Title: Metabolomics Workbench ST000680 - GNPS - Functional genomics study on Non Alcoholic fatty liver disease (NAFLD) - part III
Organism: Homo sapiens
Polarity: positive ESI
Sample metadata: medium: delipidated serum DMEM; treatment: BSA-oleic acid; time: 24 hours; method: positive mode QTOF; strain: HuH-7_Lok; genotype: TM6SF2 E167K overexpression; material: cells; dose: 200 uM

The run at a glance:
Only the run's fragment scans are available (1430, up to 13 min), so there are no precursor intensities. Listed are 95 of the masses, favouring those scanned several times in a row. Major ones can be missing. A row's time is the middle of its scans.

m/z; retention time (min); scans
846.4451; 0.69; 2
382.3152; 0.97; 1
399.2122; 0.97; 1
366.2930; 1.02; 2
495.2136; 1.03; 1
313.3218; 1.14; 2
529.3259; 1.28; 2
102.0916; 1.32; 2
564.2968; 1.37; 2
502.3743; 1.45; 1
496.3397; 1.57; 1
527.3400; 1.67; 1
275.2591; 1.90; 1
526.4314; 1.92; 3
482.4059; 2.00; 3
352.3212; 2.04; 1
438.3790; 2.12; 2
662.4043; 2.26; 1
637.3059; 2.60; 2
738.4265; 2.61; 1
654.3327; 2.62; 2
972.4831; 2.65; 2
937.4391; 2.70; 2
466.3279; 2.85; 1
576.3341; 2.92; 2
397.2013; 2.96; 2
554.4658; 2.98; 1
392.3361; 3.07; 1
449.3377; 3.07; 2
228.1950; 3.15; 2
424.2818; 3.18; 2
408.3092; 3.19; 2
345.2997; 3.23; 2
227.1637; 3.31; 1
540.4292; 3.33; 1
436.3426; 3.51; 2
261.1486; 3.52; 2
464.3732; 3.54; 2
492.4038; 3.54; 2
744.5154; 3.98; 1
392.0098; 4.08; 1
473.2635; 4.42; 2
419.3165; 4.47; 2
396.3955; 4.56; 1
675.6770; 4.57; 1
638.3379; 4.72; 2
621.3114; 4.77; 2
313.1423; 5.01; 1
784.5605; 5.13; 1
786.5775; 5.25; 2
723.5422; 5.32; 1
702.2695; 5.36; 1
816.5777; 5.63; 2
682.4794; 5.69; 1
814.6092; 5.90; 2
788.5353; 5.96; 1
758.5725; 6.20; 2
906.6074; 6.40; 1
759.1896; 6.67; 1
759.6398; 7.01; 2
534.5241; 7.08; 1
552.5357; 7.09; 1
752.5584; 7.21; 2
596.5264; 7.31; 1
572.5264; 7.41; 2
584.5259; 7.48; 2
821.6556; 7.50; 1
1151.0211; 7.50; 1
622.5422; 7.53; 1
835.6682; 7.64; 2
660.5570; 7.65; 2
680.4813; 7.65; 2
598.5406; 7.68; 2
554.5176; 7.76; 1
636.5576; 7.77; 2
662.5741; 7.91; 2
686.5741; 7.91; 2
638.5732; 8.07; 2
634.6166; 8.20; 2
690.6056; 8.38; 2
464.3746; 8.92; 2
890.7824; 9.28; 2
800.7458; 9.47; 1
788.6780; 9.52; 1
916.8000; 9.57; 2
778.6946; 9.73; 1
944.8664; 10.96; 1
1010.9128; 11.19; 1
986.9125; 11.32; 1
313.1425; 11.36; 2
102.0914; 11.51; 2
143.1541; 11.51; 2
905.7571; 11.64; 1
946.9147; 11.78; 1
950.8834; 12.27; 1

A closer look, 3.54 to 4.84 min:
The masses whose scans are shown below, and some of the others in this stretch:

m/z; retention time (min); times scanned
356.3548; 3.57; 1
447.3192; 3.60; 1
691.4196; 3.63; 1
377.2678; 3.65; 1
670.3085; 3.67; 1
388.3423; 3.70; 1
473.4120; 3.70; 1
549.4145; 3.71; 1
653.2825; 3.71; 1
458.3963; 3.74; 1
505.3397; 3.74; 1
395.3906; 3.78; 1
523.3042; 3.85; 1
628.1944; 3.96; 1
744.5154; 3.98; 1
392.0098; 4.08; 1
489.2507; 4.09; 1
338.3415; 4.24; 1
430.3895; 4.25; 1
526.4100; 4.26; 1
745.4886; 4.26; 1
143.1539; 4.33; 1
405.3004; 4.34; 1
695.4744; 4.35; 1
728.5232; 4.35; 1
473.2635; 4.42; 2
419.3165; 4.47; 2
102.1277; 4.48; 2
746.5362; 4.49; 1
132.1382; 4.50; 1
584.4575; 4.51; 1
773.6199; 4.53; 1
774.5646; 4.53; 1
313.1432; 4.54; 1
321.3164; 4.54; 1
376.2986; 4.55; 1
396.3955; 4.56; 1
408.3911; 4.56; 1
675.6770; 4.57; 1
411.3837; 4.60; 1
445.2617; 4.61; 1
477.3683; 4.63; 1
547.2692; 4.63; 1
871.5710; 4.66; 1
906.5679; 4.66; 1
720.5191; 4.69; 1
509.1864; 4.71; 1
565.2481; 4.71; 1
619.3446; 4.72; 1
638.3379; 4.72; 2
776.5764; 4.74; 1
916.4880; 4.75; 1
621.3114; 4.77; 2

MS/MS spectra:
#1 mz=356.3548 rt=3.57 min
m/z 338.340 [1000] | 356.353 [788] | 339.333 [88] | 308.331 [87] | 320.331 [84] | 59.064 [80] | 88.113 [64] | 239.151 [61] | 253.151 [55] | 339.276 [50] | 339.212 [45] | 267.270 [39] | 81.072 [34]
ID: C22H46NO2+; most likely C22H45NO2 as [M+H]+. No structure assigned. Estimated probability 0.79.
Peaks:
- m/z 88.113 C5H14N+
- m/z 308.331 C21H42N+ (CH4O2 lost)
- m/z 320.331 C22H42N+ (2 H2O lost)
- m/z 338.340 C22H44NO+ (H2O lost)
- m/z 356.353 C22H46NO2+ (precursor)

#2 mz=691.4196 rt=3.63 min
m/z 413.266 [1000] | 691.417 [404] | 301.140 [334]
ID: The ion is C40H60NaO8+. Estimated probability 0.93.
Peaks:
- m/z 301.140 C16H22NaO4+
- m/z 413.266 C24H38NaO4+
- m/z 691.417 C40H60NaO8+ (precursor)

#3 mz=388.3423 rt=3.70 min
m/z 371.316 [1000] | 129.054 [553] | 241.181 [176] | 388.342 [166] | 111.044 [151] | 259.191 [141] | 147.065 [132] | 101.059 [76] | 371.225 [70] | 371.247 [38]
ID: The ion is C22H46NO4+. Estimated probability 1.00. Likely class: Fatty Acyls.
Peaks:
- m/z 101.059 C5H9O2+
- m/z 111.044 C6H7O2+
- m/z 129.054 C6H9O3+
- m/z 147.065 C6H11O4+
- m/z 259.191 C14H27O4+ (C8H19N lost)
- m/z 371.316 C22H43O4+ (NH3 lost)
- m/z 388.342 C22H46NO4+ (precursor)

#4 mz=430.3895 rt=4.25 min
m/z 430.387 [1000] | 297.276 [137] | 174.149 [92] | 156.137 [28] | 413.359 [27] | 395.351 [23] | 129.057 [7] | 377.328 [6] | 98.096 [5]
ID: The ion is C25H52NO4+. A better scan would help confirm this.

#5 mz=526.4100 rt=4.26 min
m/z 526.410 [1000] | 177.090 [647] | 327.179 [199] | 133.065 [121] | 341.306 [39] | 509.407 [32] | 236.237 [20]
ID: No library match. Ranked ion formulas (unconfirmed): C30H56NO6+ 0.67. If C30H56NO6+: peaks explained: 341.306 C21H41O3+, 327.179 C17H27O6+, 177.090 C11H13O2+, 133.065 C9H9O+.

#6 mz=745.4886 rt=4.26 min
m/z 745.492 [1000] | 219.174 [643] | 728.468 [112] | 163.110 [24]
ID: Tentatively CC(C)(C)c1cc(Cn2c(=O)n(Cc3cc(C(C)(C)C)c(O)c(C(C)(C)C)c3)c(=O)n(Cc3cc(C(C)(C)C)c(O)c(C(C)(C)C)c3)c2=O)ccc1O (C44H61N3O6, [M+NH4]+). Estimated probability 0.67. Likely class: Benzene and substituted derivatives.
Ranked candidates for C44H61N3O6 [M+NH4]+:
- CC(C)(C)c1cc(Cn2c(=O)n(Cc3cc(C(C)(C)C)c(O)c(C(C)(C)C)c3)c(=O)n(Cc3cc(C(C)(C)C)c(O)c(C(C)(C)C)c3)c2=O)ccc1O, p=0.67
- not listed, p=0.33
Peaks:
- m/z 219.174 C15H23O+
- m/z 745.492 C44H65N4O6+ (precursor)

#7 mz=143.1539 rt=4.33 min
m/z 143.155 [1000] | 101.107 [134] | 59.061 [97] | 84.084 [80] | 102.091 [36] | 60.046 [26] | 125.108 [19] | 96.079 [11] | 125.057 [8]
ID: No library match. No formula scored well. Mass differences fit C3H6 to 101.107. Fragments with one fitting formula: 101.107 C5H13N2+.

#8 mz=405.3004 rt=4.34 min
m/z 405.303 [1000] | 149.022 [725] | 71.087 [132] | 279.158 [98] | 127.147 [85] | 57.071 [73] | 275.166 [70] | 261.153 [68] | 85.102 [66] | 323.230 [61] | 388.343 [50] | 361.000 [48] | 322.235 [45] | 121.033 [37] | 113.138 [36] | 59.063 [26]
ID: Tentative composition C25H41O4+. A better scan would help confirm this.

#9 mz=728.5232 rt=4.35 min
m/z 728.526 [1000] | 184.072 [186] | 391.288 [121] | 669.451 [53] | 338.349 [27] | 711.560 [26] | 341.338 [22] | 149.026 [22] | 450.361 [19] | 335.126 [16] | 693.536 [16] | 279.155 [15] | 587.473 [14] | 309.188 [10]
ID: C40H75NO8P+; most likely C40H74NO8P as [M+H]+. No structure assigned. Estimated probability 0.76. Likely class: Glycerophospholipids.
Peaks:
- m/z 335.126 C14H24O7P+
- m/z 391.288 C27H37NO+•
- m/z 669.451 C37H66O8P+ (C3H9N lost)
- m/z 728.526 C40H75NO8P+ (precursor)

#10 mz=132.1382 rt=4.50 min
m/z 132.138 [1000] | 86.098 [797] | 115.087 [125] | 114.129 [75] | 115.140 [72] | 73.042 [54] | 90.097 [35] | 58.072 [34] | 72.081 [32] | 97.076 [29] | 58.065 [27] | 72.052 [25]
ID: Tentative composition C7H18NO+. The call may need more than this one scan.

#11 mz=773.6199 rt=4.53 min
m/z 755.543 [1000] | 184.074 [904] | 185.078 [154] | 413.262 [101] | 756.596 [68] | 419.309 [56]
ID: Tentative composition C43H86N2O7P+.

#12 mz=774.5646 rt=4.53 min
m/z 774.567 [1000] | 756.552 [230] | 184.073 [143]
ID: C42H81NO9P+; most likely C42H80NO9P as [M+H]+. No structure assigned. Estimated probability 0.79. Likely class: Glycerophospholipids.
Peaks:
- m/z 184.073 C5H15NO4P+
- m/z 756.552 C42H79NO8P+ (H2O lost)
- m/z 774.567 C42H81NO9P+ (precursor)

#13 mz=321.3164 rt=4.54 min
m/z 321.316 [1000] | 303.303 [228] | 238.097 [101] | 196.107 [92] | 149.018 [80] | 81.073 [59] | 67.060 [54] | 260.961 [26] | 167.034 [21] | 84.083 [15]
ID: Tentative composition C22H41O+. A better scan would help confirm this.

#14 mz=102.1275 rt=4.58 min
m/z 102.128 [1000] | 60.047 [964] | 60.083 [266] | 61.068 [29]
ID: Tentative composition C6H16N+.

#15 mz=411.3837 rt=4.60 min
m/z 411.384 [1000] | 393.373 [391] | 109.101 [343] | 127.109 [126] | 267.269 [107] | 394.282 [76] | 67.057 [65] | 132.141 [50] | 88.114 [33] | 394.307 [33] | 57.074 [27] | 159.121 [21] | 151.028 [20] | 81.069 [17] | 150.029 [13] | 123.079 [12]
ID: Tentative composition C26H51O3+. A better scan would help confirm this. Estimated probability 0.72.
Peaks:
- m/z 81.069 C6H9+
- m/z 109.101 C8H13+
- m/z 267.269 C18H35O+ (C8H16O2 lost)
- m/z 393.373 C26H49O2+ (H2O lost)
- m/z 411.384 C26H51O3+ (precursor)

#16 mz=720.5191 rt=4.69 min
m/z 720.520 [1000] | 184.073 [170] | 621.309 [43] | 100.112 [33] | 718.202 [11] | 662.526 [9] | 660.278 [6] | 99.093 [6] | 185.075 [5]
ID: Tentative composition C38H75NO9P+. This ion alone may not settle the call. Estimated probability 0.62.
Peaks:
- m/z 100.112 C6H14N+
- m/z 184.073 C5H15NO4P+
- m/z 720.520 C38H75NO9P+ (precursor)

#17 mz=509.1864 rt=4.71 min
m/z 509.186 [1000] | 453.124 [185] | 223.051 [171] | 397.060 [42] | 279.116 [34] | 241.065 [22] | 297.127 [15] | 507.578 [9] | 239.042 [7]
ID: Reads as metal adduct ion. Estimated probability 0.66.

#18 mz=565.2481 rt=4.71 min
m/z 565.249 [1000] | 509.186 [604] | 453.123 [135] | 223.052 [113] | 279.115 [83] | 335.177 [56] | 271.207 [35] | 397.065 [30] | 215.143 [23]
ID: Tentative composition C29H43O7P2+. Estimated probability 0.58.
Peaks:
- m/z 223.052 C11H12O3P+
- m/z 271.207 C19H27O+
- m/z 279.115 C15H20O3P+
- m/z 335.177 C19H28O3P+
- m/z 453.123 C21H27O7P2+ (C8H16 lost)
- m/z 509.186 C25H35O7P2+ (C4H8 lost)
- m/z 565.249 C29H43O7P2+ (precursor)

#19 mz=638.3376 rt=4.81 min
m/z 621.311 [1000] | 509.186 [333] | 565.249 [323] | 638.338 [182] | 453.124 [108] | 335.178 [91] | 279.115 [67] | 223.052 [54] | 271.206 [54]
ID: Tentative composition C33H54NO7P2+. Estimated probability 0.59.
Ranked candidates for C33H50O7P2 [M+NH4]+:
- CC(C)(C)c1ccc(OP2OCC3(CO2)COP(=O)(Oc2ccc(C(C)(C)C)cc2C(C)(C)C)OC3)c(C(C)(C)C)c1, p=0.39
- not listed, p=0.61
Peaks:
- m/z 223.052 C11H12O3P+
- m/z 271.206 C19H27O+
- m/z 279.115 C15H20O3P+
- m/z 453.124 C21H27O7P2+ (C12H27N lost)
- m/z 509.186 C25H35O7P2+ (C8H19N lost)
- m/z 565.249 C29H43O7P2+ (C4H11N lost)
- m/z 621.311 C33H51O7P2+ (NH3 lost)
- m/z 638.338 C33H54NO7P2+ (precursor)

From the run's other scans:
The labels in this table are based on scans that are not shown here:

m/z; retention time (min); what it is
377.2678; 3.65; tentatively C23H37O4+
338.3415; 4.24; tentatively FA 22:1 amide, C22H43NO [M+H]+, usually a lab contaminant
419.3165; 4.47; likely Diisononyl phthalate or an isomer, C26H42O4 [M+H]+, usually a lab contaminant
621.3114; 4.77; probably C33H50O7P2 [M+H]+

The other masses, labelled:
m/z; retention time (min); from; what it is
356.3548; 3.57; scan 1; probably C22H45NO2 [M+H]+
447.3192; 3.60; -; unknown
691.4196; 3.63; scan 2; C40H60NaO8+
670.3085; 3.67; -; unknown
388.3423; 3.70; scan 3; C22H46NO4+
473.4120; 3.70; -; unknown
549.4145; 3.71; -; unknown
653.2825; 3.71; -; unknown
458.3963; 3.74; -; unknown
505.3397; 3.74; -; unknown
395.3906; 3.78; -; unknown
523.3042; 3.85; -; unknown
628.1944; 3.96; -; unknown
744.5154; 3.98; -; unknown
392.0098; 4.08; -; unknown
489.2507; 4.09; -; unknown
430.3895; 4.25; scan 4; probably C25H52NO4+
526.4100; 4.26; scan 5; unknown
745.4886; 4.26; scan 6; tentatively CC(C)(C)c1cc(Cn2c(=O)n(Cc3cc(C(C)(C)C)c(O)c(C(C)(C)C)c3)c(=O)n(Cc3cc(C(C)(C)C)c(O)c(C(C)(C)C)c3)c2=O)ccc1O, C44H61N3O6 [M+NH4]+, usually a lab contaminant
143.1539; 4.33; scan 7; unknown
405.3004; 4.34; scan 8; tentatively C25H41O4+
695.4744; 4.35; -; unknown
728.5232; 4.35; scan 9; probably C40H74NO8P [M+H]+
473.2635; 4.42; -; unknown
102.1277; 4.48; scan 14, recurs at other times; tentatively C6H16N+ (perhaps background, or a peak's tail)
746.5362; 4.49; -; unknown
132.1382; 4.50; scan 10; tentatively C7H18NO+
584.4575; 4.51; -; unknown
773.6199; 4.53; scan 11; tentatively C43H86N2O7P+
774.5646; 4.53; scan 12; probably C42H80NO9P [M+H]+
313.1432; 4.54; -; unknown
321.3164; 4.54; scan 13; tentatively C22H41O+
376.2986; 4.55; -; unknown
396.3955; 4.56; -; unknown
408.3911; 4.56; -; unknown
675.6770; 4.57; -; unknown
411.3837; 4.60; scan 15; tentatively C26H51O3+
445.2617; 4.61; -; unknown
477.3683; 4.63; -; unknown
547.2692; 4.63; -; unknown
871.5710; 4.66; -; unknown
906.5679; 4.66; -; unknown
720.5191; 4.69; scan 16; tentatively C38H75NO9P+
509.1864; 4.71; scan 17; probably a metal adduct ion
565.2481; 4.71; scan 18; tentatively C29H43O7P2+
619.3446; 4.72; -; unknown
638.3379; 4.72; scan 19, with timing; probably [M+NH4]+ of the molecule that gives 621.3114 (C33H50O7P2)
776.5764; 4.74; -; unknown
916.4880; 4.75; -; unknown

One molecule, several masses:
- At 4.77 min, 2 masses probably come from one molecule, C33H50O7P2: 621.3114 [M+H]+ and 638.3379 [M+NH4]+.